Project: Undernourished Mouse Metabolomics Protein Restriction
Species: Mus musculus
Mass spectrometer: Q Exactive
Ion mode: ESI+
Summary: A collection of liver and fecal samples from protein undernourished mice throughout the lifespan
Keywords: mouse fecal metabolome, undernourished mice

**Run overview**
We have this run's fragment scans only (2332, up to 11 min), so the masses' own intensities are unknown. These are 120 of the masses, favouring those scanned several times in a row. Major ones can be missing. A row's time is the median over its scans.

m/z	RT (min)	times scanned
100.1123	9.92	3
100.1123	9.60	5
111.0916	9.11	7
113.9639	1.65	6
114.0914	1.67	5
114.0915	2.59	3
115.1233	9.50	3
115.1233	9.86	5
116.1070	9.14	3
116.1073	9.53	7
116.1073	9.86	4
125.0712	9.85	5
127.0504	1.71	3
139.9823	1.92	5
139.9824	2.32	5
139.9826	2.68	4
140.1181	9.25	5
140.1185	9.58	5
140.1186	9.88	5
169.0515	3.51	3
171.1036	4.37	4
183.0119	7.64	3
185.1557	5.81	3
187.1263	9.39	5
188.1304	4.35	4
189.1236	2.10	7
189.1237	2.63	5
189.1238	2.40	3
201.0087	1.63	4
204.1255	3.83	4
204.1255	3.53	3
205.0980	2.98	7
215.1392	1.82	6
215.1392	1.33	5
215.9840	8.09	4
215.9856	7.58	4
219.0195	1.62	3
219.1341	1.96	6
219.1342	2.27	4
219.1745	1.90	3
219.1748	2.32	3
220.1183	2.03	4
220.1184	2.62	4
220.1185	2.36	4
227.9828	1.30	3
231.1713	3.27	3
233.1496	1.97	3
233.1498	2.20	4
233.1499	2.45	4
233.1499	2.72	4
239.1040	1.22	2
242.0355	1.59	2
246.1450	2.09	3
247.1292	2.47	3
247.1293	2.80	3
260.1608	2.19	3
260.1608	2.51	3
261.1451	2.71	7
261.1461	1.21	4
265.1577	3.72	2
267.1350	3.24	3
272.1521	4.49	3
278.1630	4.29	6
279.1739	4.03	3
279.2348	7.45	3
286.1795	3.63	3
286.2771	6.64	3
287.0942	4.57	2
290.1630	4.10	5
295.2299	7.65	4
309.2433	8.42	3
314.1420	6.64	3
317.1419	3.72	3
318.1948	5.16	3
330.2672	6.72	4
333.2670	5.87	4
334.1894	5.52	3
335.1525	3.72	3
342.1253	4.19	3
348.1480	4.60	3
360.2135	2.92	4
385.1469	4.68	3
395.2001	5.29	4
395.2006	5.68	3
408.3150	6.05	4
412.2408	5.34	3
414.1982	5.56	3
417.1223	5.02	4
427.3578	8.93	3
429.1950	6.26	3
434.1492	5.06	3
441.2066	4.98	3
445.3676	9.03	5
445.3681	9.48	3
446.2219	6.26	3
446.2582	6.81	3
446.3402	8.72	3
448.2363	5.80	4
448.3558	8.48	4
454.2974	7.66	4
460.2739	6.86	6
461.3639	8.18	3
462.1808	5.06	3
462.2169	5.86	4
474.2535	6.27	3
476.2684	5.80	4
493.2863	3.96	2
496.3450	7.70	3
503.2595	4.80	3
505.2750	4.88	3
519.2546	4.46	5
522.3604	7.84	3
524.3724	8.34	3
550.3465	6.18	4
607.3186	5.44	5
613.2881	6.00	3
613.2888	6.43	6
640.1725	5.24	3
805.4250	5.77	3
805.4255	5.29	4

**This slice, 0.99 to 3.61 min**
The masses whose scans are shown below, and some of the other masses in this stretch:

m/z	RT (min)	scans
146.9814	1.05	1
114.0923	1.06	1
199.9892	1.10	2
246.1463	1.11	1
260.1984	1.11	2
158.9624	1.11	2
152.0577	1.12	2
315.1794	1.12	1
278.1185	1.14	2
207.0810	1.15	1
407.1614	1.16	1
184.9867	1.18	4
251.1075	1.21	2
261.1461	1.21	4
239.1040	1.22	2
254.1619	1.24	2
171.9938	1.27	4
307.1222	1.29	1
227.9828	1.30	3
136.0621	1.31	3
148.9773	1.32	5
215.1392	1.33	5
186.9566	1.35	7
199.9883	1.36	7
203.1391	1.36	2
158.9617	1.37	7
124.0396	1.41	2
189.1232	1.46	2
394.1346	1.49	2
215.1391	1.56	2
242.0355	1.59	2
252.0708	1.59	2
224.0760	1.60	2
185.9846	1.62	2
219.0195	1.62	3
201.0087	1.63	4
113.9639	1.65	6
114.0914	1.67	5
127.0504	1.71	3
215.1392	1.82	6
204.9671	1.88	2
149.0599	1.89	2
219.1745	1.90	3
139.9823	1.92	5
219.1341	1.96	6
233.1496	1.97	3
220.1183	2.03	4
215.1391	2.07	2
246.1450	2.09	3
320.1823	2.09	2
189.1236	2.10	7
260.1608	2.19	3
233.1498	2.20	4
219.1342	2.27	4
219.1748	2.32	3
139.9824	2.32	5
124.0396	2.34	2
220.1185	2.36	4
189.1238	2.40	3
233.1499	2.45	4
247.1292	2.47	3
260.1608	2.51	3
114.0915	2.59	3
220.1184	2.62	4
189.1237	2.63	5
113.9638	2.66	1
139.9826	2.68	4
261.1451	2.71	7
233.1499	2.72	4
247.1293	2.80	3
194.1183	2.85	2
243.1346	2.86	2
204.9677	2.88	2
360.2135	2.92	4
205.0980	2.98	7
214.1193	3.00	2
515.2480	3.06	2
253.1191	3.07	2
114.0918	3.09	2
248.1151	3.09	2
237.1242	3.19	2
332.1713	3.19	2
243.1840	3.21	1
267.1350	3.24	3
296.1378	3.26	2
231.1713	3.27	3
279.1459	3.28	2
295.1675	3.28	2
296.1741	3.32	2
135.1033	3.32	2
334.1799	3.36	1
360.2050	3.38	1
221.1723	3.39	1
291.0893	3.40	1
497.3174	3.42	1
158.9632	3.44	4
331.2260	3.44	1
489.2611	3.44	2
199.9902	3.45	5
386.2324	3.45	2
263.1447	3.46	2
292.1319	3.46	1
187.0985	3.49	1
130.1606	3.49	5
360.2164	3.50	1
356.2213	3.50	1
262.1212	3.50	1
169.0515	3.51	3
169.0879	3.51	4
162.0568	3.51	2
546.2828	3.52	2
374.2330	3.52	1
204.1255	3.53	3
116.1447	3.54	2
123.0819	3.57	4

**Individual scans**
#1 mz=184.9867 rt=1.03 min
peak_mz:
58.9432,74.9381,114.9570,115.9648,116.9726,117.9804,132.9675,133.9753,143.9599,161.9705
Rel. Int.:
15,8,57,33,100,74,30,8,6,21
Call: Likely inorganic or metal-containing ion. Estimated probability 0.80.

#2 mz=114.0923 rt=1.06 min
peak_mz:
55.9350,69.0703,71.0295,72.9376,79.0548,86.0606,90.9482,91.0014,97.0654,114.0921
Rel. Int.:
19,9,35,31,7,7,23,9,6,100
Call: Tentative composition C6H12NO+. Some main peaks are unassigned, so the spectrum may be mixed.

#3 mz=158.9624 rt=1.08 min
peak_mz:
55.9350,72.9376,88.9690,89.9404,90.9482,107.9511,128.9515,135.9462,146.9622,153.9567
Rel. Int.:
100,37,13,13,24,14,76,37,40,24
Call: Likely salt cluster ion. Estimated probability 0.80.

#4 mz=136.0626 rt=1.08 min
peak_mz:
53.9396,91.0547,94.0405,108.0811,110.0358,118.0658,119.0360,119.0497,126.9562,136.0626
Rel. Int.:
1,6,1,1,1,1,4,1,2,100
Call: Composition C5H6N5+; not identified further.

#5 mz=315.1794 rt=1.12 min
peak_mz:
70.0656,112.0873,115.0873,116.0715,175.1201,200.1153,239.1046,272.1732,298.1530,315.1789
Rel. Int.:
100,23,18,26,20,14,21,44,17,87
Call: Likely formula C12H22N6O4 ([M+H]+, ion C12H23N6O4+). Estimated probability 0.99. Likely class: Polypeptides.
Assigned peaks: 315.1789 C12H23N6O4+ (precursor); 298.1530 C12H20N5O4+ (loss of NH3); 272.1732 C11H22N5O3+ (loss of HNCO); 200.1153 C7H14N5O2+; 175.1201 C6H15N4O2+; 116.0715 C5H10NO2+; 115.0873 C5H11N2O+; 112.0873 C5H10N3+; 70.0656 C4H8N+

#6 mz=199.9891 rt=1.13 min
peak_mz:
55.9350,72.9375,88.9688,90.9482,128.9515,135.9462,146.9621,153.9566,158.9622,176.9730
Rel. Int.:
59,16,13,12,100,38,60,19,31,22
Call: Likely inorganic or metal-containing ion. Estimated probability 0.80.

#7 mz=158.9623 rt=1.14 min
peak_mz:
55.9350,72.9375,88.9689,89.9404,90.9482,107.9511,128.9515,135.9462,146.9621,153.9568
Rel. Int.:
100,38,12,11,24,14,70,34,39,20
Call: Likely salt cluster ion. Estimated probability 0.80.

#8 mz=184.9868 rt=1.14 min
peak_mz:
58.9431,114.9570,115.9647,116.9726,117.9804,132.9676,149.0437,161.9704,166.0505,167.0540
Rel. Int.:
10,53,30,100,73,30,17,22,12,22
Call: Likely inorganic or metal-containing ion. Estimated probability 0.80.

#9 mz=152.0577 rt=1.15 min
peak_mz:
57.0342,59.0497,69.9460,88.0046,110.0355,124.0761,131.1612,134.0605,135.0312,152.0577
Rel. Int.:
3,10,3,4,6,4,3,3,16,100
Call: Composition C5H6N5O+; not identified further. A better scan would help confirm this.

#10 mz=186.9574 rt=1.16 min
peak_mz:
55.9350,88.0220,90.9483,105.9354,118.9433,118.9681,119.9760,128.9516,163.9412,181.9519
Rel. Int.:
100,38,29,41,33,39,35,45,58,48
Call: Likely inorganic or metal-containing ion. Estimated probability 0.80.

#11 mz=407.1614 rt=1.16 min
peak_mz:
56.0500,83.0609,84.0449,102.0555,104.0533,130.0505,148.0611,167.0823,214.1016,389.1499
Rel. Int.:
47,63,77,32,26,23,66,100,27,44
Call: Likely formula C15H26N4O7S ([M+H]+, ion C15H27N4O7S+). Estimated probability 0.98.
Assigned peaks: 389.1499 C15H25N4O6S+ (loss of H2O); 167.0823 C8H11N2O2+; 148.0611 C5H10NO4+; 130.0505 C5H8NO3+; 104.0533 C4H10NS+; 102.0555 C4H8NO2+; 84.0449 C4H6NO+; 83.0609 C4H7N2+; 56.0500 C3H6N+
Candidates for C15H26N4O7S [M+H]+, with the chance of each: Gln-Met-Glu, CSCCC(NC(=O)C(N)CCC(N)=O)C(=O)NC(CCC(=O)O)C(=O)O, p=0.47; other, p=0.53

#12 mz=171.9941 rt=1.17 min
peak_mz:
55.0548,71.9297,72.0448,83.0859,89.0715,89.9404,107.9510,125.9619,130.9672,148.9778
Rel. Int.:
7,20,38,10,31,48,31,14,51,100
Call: Likely inorganic or metal-containing ion. Estimated probability 0.80.

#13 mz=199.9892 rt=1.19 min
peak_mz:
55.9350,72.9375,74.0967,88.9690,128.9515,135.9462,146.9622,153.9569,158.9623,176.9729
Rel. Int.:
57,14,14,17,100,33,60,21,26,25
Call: Likely inorganic or metal-containing ion. Estimated probability 0.80.

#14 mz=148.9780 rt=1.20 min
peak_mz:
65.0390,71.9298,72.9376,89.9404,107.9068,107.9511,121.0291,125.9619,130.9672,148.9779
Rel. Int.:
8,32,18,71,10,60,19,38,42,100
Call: Likely inorganic or metal-containing ion. Estimated probability 0.80.

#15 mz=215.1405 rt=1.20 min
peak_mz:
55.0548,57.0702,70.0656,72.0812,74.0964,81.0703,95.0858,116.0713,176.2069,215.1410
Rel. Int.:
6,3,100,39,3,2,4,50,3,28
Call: Likely formula C10H18N2O3 ([M+H]+, ion C10H19N2O3+). Estimated probability 0.97. Likely class: Carboxylic acids and derivatives.
Assigned peaks: 215.1410 C10H19N2O3+ (precursor); 116.0713 C5H10NO2+ (loss of C5H9NO); 95.0858 C7H11+; 72.0812 C4H10N+; 70.0656 C4H8N+; 55.0548 C4H7+
Candidates for C10H18N2O3 [M+H]+, with the chance of each: H-Pro-Val-OH, CC(C)C(NC(=O)C1CCCN1)C(=O)O, p=0.11; other, p=0.89

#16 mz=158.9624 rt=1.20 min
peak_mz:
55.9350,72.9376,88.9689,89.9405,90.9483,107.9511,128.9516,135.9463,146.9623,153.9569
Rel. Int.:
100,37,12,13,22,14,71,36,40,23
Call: Likely salt cluster ion. Estimated probability 0.80.

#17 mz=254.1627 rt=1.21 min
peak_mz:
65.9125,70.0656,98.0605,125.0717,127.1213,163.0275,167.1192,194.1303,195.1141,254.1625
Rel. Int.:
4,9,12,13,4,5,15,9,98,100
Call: [M+H]+ of C11H19N5O2; a weak lead is Verpacamide A, NC(N)=NCCCC1NC(=O)C2CCCN2C1=O or something close to it. Estimated probability 0.59. Likely class: Carboxylic acids and derivatives.
Assigned peaks: 254.1625 C11H20N5O2+ (precursor); 195.1141 C10H15N2O2+ (loss of CH5N3); 194.1303 C10H16N3O+ (loss of CH4N2O); 167.1192 C9H15N2O+ (loss of C2H5N3O); 125.0717 C6H9N2O+; 98.0605 C5H8NO+; 70.0656 C4H8N+

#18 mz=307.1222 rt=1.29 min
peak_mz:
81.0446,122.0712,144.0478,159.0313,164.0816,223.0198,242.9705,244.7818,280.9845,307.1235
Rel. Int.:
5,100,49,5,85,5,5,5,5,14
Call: Likely formula C14H19N4O2S ([M]+, ion C14H19N4O2S+). Estimated probability 0.99. Likely class: Diazines.
Assigned peaks: 307.1235 C14H19N4O2S+ (precursor); 164.0816 C8H10N3O+; 144.0478 C6H10NOS+; 122.0712 C6H8N3+; 81.0446 C4H5N2+
Candidates for C14H19N4O2S [M]+, with the chance of each: CC(=O)Nc1nc(C)ncc1C[n+]1csc(CCO)c1C (in silico), p=0.20; CC(=O)OCCc1sc[n+](Cc2cnc(C)nc2N)c1C, p=0.09; CC(=O)Nc1ccc(C[n+]2csc(CCO)c2C)c(N)n1, p=0.03; other, p=0.68

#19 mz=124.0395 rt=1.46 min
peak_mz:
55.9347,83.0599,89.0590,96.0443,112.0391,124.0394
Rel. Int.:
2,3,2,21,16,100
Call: Likely formula C6H5NO2 ([M+H]+, ion C6H6NO2+). Estimated probability 0.95.
Assigned peaks: 124.0394 C6H6NO2+ (precursor); 96.0443 C5H6NO+ (loss of CO)
Candidates for C6H5NO2 [M+H]+, with the chance of each: Picolinic acid, O=C(O)c1ccccn1, p=0.32; 5-hydroxypyridine-2-carbaldehyde, O=Cc1ccc(O)cn1, p=0.03; other, p=0.65

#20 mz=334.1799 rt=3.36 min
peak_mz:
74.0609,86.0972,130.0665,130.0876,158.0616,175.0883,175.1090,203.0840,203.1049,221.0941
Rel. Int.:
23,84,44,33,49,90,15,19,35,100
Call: Likely formula C17H23N3O4 ([M+H]+, ion C17H24N3O4+). A better scan would help confirm this. Estimated probability 0.71.
Assigned peaks: 221.0941 C11H13N2O3+; 175.1090 C7H15N2O3+; 175.0883 C10H11N2O+; 158.0616 C10H8NO+; 130.0876 C6H12NO2+; 130.0665 C9H8N+; 86.0972 C5H12N+; 74.0609 C3H8NO+
Candidates for C17H23N3O4 [M+H]+, with the chance of each: CC(C)CC(NC(=O)C(N)CC1C(=O)Nc2ccccc21)C(=O)O, p=0.09; CC(C)CC(N)C(=O)NC(CC1C(=O)Nc2ccccc21)C(=O)O (in silico), p=0.05; other, p=0.86

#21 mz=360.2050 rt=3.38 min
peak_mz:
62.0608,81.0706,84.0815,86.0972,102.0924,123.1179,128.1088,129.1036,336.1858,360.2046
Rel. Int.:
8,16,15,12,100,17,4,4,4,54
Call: Likely formula C17H29NO7 ([M+H]+, ion C17H30NO7+). Estimated probability 0.89.
Assigned peaks: 360.2046 C17H30NO7+ (precursor); 128.1088 C7H14NO+; 123.1179 C9H15+; 102.0924 C5H12NO+; 86.0972 C5H12N+; 84.0815 C5H10N+; 81.0706 C6H9+; 62.0608 C2H8NO+
Candidates for C17H29NO7 [M+H]+, with the chance of each: CC1(C)CC(OC(=O)CC(CC(=O)O)C(=O)O)CC(C)(C)N1CCO (in silico), p=0.13; other, p=0.87

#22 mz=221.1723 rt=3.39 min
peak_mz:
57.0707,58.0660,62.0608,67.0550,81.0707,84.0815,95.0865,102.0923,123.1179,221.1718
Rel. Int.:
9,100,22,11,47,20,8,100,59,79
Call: Low-mass fragments fit 84.0815 C5H10N+, 58.0660 C3H8N+.

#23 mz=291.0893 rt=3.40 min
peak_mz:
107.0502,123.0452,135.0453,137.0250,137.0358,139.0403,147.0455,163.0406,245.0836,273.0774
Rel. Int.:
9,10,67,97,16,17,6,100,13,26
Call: Likely formula C15H14O6 ([M+H]+, ion C15H15O6+). Estimated probability 0.98.
Assigned peaks: 273.0774 C15H13O5+ (loss of H2O); 245.0836 C14H13O4+ (loss of CH2O2); 163.0406 C9H7O3+; 147.0455 C9H7O2+; 139.0403 C7H7O3+; 137.0250 C7H5O3+; 135.0453 C8H7O2+; 123.0452 C7H7O2+; 107.0502 C7H7O+

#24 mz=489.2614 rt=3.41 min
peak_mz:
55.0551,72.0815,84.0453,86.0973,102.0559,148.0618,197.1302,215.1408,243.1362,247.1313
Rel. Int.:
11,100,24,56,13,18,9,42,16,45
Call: Tentative composition C21H37N4O9+. A better scan would help confirm this. Estimated probability 0.68.
Assigned peaks: 215.1408 C10H19N2O3+; 197.1302 C10H17N2O2+; 148.0618 C5H10NO4+; 102.0559 C4H8NO2+; 86.0973 C5H12N+; 84.0453 C4H6NO+; 72.0815 C4H10N+; 55.0551 C4H7+

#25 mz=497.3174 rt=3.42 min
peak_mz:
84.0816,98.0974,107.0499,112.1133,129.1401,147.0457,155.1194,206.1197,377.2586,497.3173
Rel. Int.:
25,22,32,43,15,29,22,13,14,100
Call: Likely formula C28H40N4O4 ([M+H]+, ion C28H41N4O4+). A better scan would help confirm this. Estimated probability 0.84.
Assigned peaks: 497.3173 C28H41N4O4+ (precursor); 206.1197 C12H16NO2+; 155.1194 C8H15N2O+; 147.0457 C9H7O2+; 129.1401 C7H17N2+; 112.1133 C7H14N+; 107.0499 C7H7O+; 98.0974 C6H12N+; 84.0816 C5H10N+
Candidates for C28H40N4O4 [M+H]+, with the chance of each: O=C1CC(c2ccc(O)cc2)NCCCNCCCCN(C(=O)CCc2ccc(O)cc2)CCCN1 (in silico), p=0.16; other, p=0.84

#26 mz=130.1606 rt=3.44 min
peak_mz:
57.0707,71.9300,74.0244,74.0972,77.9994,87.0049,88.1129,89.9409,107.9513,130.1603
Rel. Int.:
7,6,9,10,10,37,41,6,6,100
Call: Composition C8H20N+; not identified further. A better scan would help confirm this.

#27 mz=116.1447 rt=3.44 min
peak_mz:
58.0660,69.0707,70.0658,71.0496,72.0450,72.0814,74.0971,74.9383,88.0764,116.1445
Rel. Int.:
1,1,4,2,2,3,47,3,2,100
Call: Likely formula C7H17N ([M+H]+, ion C7H18N+). Estimated probability 0.83. Likely class: Organonitrogen compounds. A better scan would help confirm this.
Assigned peaks: 116.1445 C7H18N+ (precursor); 74.0971 C4H12N+ (loss of C3H6); 72.0814 C4H10N+ (loss of C3H8)
Candidates for C7H17N [M+H]+, with the chance of each: Butylisopropylamine, CCCCNC(C)C, p=0.16; methanidyl(dipropyl)azanium, [CH2-][NH+](CCC)CCC, p=0.03; other, p=0.81

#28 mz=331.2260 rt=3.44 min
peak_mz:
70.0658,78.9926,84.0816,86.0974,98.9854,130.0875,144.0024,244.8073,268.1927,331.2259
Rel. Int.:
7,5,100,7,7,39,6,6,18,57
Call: Likely formula C16H30N2O5 ([M+H]+, ion C16H31N2O5+). Estimated probability 0.88. Likely class: Carboxylic acids and derivatives. A better scan would help confirm this.
Assigned peaks: 331.2259 C16H31N2O5+ (precursor); 268.1927 C15H26NO3+ (loss of CH5NO2); 130.0875 C6H12NO2+; 86.0974 C5H12N+; 84.0816 C5H10N+; 70.0658 C4H8N+
Candidates for C16H30N2O5 [M+H]+, with the chance of each: NC(CCCCNC(=O)CCCCCCCCC(=O)O)C(=O)O (in silico), p=0.10; NCCCCC(NC(=O)CCCCCCCCC(=O)O)C(=O)O (in silico), p=0.06; other, p=0.84

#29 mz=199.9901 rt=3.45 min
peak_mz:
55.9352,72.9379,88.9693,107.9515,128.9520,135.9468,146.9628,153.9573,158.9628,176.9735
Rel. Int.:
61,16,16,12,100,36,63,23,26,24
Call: Likely inorganic or metal-containing ion. Estimated probability 0.80.

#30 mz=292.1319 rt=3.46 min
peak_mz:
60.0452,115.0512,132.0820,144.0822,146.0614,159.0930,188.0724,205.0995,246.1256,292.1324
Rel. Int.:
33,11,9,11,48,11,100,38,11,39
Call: [M+H]+ of C14H17N3O4; probably NC(CO)C(=O)NC(Cc1c[nH]c2ccccc12)C(=O)O or a near isomer. Estimated probability 0.74. Likely class: Carboxylic acids and derivatives.
Assigned peaks: 292.1324 C14H18N3O4+ (precursor); 246.1256 C13H16N3O2+ (loss of CH2O2); 205.0995 C11H13N2O2+ (loss of C3H5NO2); 188.0724 C11H10NO2+; 159.0930 C10H11N2+; 146.0614 C9H8NO+; 144.0822 C10H10N+; 132.0820 C9H10N+; 115.0512 C4H7N2O2+; 60.0452 C2H6NO+

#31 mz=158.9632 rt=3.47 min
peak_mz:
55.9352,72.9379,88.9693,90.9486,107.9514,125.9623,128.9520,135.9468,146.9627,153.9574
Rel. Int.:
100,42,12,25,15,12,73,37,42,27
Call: Likely salt cluster ion. Estimated probability 0.80.

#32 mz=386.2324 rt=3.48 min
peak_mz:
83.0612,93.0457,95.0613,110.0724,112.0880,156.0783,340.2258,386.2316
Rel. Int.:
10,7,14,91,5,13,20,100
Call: Tentative composition C18H32N3O6+. Estimated probability 0.89. Likely class: Carboxylic acids and derivatives.
Assigned peaks: 386.2316 C18H32N3O6+ (precursor); 340.2258 C17H30N3O4+ (loss of CH2O2); 156.0783 C6H10N3O2+; 112.0880 C5H10N3+; 110.0724 C5H8N3+; 95.0613 C5H7N2+; 93.0457 C5H5N2+; 83.0612 C4H7N2+

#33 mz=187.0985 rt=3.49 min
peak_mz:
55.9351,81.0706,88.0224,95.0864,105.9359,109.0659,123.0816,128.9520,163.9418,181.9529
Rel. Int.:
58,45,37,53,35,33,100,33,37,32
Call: Composition C9H15O4+; not identified further. A better scan would help confirm this. Some main peaks are unassigned, so the spectrum may be mixed.

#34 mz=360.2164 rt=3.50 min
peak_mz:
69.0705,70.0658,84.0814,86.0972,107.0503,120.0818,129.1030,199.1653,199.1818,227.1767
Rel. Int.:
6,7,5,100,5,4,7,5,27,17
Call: Likely formula C16H29N3O6 ([M+H]+, ion C16H30N3O6+). Estimated probability 0.99.
Assigned peaks: 227.1767 C12H23N2O2+; 199.1818 C11H23N2O+; 129.1030 C6H13N2O+; 120.0818 C8H10N+; 107.0503 C7H7O+; 86.0972 C5H12N+; 84.0814 C5H10N+; 70.0658 C4H8N+; 69.0705 C5H9+
Candidates for C16H29N3O6 [M+H]+, with the chance of each: Ile-Ile-Asp, CCC(C)C(N)C(=O)NC(C(=O)NC(CC(=O)O)C(=O)O)C(C)CC, p=0.11; Ile-Leu-Asp, CCC(C)C(N)C(=O)NC(CC(C)C)C(=O)NC(CC(=O)O)C(=O)O, p=0.09; Leu-Ile-Asp, CCC(C)C(NC(=O)C(N)CC(C)C)C(=O)NC(CC(=O)O)C(=O)O, p=0.08; Leu-Leu-Asp, CC(C)CC(N)C(=O)NC(CC(C)C)C(=O)NC(CC(=O)O)C(=O)O, p=0.06; other, p=0.66

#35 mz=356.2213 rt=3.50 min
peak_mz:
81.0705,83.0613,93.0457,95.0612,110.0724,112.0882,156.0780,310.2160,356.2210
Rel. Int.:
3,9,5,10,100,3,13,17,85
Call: Likely formula C17H29N3O5 ([M+H]+, ion C17H30N3O5+). Estimated probability 0.78. Likely class: Carboxylic acids and derivatives. A better scan would help confirm this.
Assigned peaks: 356.2210 C17H30N3O5+ (precursor); 310.2160 C16H28N3O3+ (loss of CH2O2); 156.0780 C6H10N3O2+; 110.0724 C5H8N3+; 95.0612 C5H7N2+; 93.0457 C5H5N2+; 83.0613 C4H7N2+

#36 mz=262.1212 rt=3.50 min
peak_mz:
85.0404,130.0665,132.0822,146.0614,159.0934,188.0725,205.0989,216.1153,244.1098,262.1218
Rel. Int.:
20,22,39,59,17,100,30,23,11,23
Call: Tentative composition C10H20N3O3S+. Estimated probability 0.73.
Assigned peaks: 262.1218 C10H20N3O3S+ (precursor); 244.1098 C10H18N3O2S+ (loss of H2O); 216.1153 C9H18N3OS+ (loss of CH2O2); 205.0989 C8H17N2O2S+ (loss of C2H3NO); 188.0725 C8H14NO2S+ (loss of C2H6N2O); 159.0934 C10H11N2+; 146.0614 C9H8NO+; 132.0822 C9H10N+; 130.0665 C9H8N+; 85.0404 C3H5N2O+

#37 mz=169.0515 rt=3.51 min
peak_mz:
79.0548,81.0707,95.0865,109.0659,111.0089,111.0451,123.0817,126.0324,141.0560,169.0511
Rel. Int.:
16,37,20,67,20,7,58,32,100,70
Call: [M+H]+ of C8H8O4; best candidate, uncertain: 2,6-Dimethoxyquinone, COC1=CC(=O)C=C(OC)C1=O. Estimated probability 0.61. Likely class: Organooxygen compounds. A better scan would help confirm this.
Assigned peaks: 169.0511 C8H9O4+ (precursor); 141.0560 C7H9O3+ (loss of CO); 111.0451 C6H7O2+ (loss of C2H2O2); 111.0089 C5H3O3+ (loss of C3H6O); 81.0707 C6H9+ (loss of C2O4); 79.0548 C6H7+ (loss of C2H2O4)
Candidates for C8H8O4 [M+H]+, with the chance of each: 2,6-Dimethoxyquinone, COC1=CC(=O)C=C(OC)C1=O, p=0.61; 2,5-Dimethoxy-1,4-benzoquinone, COC1=CC(=O)C(OC)=CC1=O, p=0.07; 4,5-dimethoxycyclohexa-3,5-diene-1,2-dione, COC1=CC(=O)C(=O)C=C1OC, p=0.05; 3,5-dimethoxycyclohexa-3,5-diene-1,2-dione, COC1=CC(=O)C(=O)C(OC)=C1, p=0.03; other, p=0.24

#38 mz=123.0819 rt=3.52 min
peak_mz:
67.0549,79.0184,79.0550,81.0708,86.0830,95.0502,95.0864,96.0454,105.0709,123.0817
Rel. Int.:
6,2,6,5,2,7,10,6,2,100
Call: Likely formula C8H10O ([M+H]+, ion C8H11O+). Estimated probability 0.81.
Assigned peaks: 123.0817 C8H11O+ (precursor); 105.0709 C8H9+ (loss of H2O); 95.0864 C7H11+ (loss of CO); 95.0502 C6H7O+ (loss of C2H4); 81.0708 C6H9+ (loss of C2H2O); 79.0550 C6H7+ (loss of C2H4O); 79.0184 C5H3O+ (loss of C3H8); 67.0549 C5H7+ (loss of C3H4O)
Candidates for C8H10O [M+H]+, with the chance of each: 4-Ethylphenol, CCc1ccc(O)cc1, p=0.06; 2-Phenylethanol, OCCc1ccccc1, p=0.03; 2-Ethylphenol, CCc1ccccc1O, p=0.03; other, p=0.88

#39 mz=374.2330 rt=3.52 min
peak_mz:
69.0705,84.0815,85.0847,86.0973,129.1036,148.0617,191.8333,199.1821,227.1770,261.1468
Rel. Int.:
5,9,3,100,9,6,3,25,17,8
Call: [M+H]+ of C17H31N3O6; a weak lead is Ile-Ile-Glu, CCC(C)C(N)C(=O)NC(C(=O)NC(CCC(=O)O)C(=O)O)C(C)CC or something close to it. Estimated probability 0.51.
Assigned peaks: 227.1770 C12H23N2O2+; 199.1821 C11H23N2O+; 148.0617 C5H10NO4+; 129.1036 C6H13N2O+; 86.0973 C5H12N+; 84.0815 C5H10N+; 69.0705 C5H9+
Candidates for C17H31N3O6 [M+H]+, with the chance of each: Ile-Ile-Glu, CCC(C)C(N)C(=O)NC(C(=O)NC(CCC(=O)O)C(=O)O)C(C)CC, p=0.17; Leu-Leu-Glu, CC(C)CC(N)C(=O)NC(CC(C)C)C(=O)NC(CCC(=O)O)C(=O)O, p=0.10; Ile-Leu-Glu, CCC(C)C(N)C(=O)NC(CC(C)C)C(=O)NC(CCC(=O)O)C(=O)O, p=0.07; Leu-Ile-Glu, CCC(C)C(NC(=O)C(N)CC(C)C)C(=O)NC(CCC(=O)O)C(=O)O, p=0.05; other, p=0.61

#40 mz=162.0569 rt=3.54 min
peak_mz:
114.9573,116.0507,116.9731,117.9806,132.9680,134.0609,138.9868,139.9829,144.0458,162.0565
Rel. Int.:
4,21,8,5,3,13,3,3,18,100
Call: Likely formula C9H7NO2 ([M+H]+, ion C9H8NO2+). A better scan would help confirm this. Estimated probability 0.89.
Assigned peaks: 162.0565 C9H8NO2+ (precursor); 144.0458 C9H6NO+ (loss of H2O); 134.0609 C8H8NO+ (loss of CO); 116.0507 C8H6N+ (loss of CH2O2)
Candidates for C9H7NO2 [M+H]+, with the chance of each: 2,8-Quinolinediol, O=c1ccc2cccc(O)c2[nH]1, p=0.24; Quinoline-4,8-diol, Oc1ccnc2c(O)cccc12, p=0.06; 4-(2-oxo-1H-pyridin-3-yl)but-3-ynal, O=CCC#Cc1ccc[nH]c1=O, p=0.05; other, p=0.65

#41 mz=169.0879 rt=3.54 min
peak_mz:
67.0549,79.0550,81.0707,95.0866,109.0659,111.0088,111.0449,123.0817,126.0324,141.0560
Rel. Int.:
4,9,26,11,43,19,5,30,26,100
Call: Likely formula C9H12O3 ([M+H]+, ion C9H13O3+). A better scan would help confirm this. Estimated probability 0.80.
Assigned peaks: 141.0560 C7H9O3+ (loss of C2H4); 123.0817 C8H11O+ (loss of CH2O2); 111.0449 C6H7O2+ (loss of C3H6O); 111.0088 C5H3O3+ (loss of C4H10); 109.0659 C7H9O+ (loss of C2H4O2); 95.0866 C7H11+ (loss of C2H2O3); 81.0707 C6H9+ (loss of C3H4O3); 79.0550 C6H7+ (loss of C3H6O3)

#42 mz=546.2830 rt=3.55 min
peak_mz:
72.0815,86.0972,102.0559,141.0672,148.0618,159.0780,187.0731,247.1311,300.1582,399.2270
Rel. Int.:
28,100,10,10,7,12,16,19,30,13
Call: Likely formula C23H39N5O10 ([M+H]+, ion C23H40N5O10+). Estimated probability 0.89. Likely class: Carboxylic acids and derivatives. A better scan would help confirm this.
Assigned peaks: 187.0731 C7H11N2O4+; 159.0780 C6H11N2O3+; 141.0672 C6H9N2O2+; 102.0559 C4H8NO2+; 86.0972 C5H12N+; 72.0815 C4H10N+
Candidates for C23H39N5O10 [M+H]+, with the chance of each: CCC(C)C(NC(=O)C(CCC(=O)O)NC(=O)CN)C(=O)NC(C(=O)NC(CCC(=O)O)C(=O)O)C(C)C (in silico), p=0.10; other, p=0.90

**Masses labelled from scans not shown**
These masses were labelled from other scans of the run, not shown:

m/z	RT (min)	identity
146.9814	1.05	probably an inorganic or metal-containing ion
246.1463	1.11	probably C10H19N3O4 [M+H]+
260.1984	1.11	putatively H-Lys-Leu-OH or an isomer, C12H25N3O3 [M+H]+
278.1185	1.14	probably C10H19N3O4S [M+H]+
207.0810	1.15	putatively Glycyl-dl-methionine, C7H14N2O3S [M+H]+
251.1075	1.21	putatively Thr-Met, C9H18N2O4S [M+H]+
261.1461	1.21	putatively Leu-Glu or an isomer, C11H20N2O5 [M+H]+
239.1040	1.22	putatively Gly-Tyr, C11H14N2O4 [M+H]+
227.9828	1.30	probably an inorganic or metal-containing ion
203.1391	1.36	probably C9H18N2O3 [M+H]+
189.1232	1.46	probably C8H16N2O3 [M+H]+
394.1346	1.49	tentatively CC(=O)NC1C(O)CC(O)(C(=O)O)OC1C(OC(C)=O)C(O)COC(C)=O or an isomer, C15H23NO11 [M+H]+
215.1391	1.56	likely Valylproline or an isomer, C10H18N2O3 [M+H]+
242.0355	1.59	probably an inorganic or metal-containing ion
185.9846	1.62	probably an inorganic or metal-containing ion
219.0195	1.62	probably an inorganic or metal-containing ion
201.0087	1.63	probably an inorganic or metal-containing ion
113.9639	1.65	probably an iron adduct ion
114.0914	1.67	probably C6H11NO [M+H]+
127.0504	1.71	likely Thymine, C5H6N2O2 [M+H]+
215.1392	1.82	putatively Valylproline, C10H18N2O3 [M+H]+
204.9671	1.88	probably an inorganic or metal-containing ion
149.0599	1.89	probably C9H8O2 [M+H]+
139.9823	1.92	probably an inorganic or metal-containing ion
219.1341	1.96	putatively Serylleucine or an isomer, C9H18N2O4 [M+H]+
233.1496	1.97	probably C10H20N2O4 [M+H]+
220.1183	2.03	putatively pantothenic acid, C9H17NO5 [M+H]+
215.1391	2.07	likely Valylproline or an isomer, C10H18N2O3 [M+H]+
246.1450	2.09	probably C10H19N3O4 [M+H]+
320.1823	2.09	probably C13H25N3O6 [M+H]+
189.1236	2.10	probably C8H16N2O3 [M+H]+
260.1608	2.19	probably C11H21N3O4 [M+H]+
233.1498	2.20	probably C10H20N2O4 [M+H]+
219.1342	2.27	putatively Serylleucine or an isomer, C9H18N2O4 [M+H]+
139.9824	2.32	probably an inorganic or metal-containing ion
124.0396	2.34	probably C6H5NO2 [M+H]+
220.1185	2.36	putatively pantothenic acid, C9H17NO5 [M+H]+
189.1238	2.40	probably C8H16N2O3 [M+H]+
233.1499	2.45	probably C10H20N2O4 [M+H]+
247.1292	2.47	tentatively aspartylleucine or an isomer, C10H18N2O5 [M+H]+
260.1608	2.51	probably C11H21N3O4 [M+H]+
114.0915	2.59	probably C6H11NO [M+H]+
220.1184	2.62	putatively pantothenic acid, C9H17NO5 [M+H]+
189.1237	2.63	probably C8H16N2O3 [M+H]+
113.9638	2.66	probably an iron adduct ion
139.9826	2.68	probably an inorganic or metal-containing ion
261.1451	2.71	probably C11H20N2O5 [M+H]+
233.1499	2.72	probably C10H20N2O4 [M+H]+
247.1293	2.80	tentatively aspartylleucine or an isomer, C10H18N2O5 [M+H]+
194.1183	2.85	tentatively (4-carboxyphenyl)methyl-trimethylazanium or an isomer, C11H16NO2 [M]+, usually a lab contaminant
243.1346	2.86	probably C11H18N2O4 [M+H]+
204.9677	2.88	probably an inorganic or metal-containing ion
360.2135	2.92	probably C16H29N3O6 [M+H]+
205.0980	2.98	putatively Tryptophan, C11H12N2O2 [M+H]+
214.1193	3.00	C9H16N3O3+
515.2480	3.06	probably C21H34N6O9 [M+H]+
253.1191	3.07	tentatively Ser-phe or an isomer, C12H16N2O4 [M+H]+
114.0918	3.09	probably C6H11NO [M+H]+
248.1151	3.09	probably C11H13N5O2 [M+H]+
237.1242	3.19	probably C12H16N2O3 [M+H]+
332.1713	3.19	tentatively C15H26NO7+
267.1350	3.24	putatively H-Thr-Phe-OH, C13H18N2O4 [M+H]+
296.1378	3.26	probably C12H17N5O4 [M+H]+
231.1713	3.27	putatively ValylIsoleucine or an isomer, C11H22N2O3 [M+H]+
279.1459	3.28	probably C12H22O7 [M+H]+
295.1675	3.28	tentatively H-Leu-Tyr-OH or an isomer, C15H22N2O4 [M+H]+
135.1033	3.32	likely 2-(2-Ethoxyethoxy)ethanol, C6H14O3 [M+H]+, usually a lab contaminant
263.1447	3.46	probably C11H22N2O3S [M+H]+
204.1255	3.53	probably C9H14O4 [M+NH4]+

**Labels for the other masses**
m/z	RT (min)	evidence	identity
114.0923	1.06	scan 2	tentatively C6H12NO+ (the spectrum may be mixed)
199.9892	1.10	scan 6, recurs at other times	probably an inorganic or metal-containing ion (perhaps background, or a peak's tail)
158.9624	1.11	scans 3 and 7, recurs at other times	probably a salt cluster ion (perhaps background, or a peak's tail)
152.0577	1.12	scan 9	probably C5H6N5O+
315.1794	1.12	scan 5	probably C12H22N6O4 [M+H]+
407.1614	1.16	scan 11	probably C15H26N4O7S [M+H]+
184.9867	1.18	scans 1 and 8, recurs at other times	probably an inorganic or metal-containing ion (perhaps background, or a peak's tail)
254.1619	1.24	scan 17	tentatively Verpacamide A or an isomer, C11H19N5O2 [M+H]+
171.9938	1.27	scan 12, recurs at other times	probably an inorganic or metal-containing ion (perhaps background, or a peak's tail)
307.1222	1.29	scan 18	probably C14H19N4O2S [M]+
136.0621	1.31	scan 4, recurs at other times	probably C5H6N5+ (perhaps background, or a peak's tail)
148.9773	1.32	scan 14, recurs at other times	probably an inorganic or metal-containing ion (perhaps background, or a peak's tail)
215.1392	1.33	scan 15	probably C10H18N2O3 [M+H]+
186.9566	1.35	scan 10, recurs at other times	probably an inorganic or metal-containing ion (perhaps background, or a peak's tail)
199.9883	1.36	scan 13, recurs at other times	probably an inorganic or metal-containing ion (perhaps background, or a peak's tail)
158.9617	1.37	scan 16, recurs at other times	probably a salt cluster ion (perhaps background, or a peak's tail)
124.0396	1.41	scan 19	probably C6H5NO2 [M+H]+
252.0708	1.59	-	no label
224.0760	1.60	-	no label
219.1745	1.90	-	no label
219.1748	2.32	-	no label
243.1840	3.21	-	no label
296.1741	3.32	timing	probably [M+NH4]+ of the molecule that gives 279.1459 (C12H22O7)
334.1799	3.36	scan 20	probably C17H23N3O4 [M+H]+
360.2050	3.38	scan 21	probably C17H29NO7 [M+H]+
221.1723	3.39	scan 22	no label
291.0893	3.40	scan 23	probably C15H14O6 [M+H]+
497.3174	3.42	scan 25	probably C28H40N4O4 [M+H]+
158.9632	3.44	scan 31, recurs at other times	probably a salt cluster ion (perhaps background, or a peak's tail)
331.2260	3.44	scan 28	probably C16H30N2O5 [M+H]+
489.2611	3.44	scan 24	tentatively C21H37N4O9+
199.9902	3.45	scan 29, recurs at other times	probably an inorganic or metal-containing ion (perhaps background, or a peak's tail)
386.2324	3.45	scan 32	tentatively C18H32N3O6+
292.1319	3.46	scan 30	likely NC(CO)C(=O)NC(Cc1c[nH]c2ccccc12)C(=O)O or an isomer, C14H17N3O4 [M+H]+
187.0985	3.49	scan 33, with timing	probably [M+H]+ of the molecule that gives 204.1255 (C9H14O4)
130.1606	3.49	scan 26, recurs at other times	probably C8H20N+ (perhaps background, or a peak's tail)
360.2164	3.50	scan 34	probably C16H29N3O6 [M+H]+
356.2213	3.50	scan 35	probably C17H29N3O5 [M+H]+
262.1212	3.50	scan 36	tentatively C10H20N3O3S+
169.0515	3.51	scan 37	tentatively 2,6-Dimethoxyquinone, C8H8O4 [M+H]+
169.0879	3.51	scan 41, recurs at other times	probably C9H12O3 [M+H]+ (perhaps background, or a peak's tail)
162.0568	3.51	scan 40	probably C9H7NO2 [M+H]+
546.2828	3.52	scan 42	probably C23H39N5O10 [M+H]+
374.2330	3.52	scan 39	tentatively Ile-Ile-Glu or an isomer, C17H31N3O6 [M+H]+
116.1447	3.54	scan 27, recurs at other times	probably C7H17N [M+H]+ (perhaps background, or a peak's tail)
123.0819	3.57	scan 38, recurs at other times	probably C8H10O [M+H]+ (perhaps background, or a peak's tail)

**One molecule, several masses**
- At 3.28 min, 2 masses probably come from one molecule, C12H22O7: 279.1459 [M+H]+ and 296.1741 [M+NH4]+.
- At 3.53 min, 2 masses probably come from one molecule, C9H14O4: 204.1255 [M+NH4]+ and 187.0985 [M+H]+.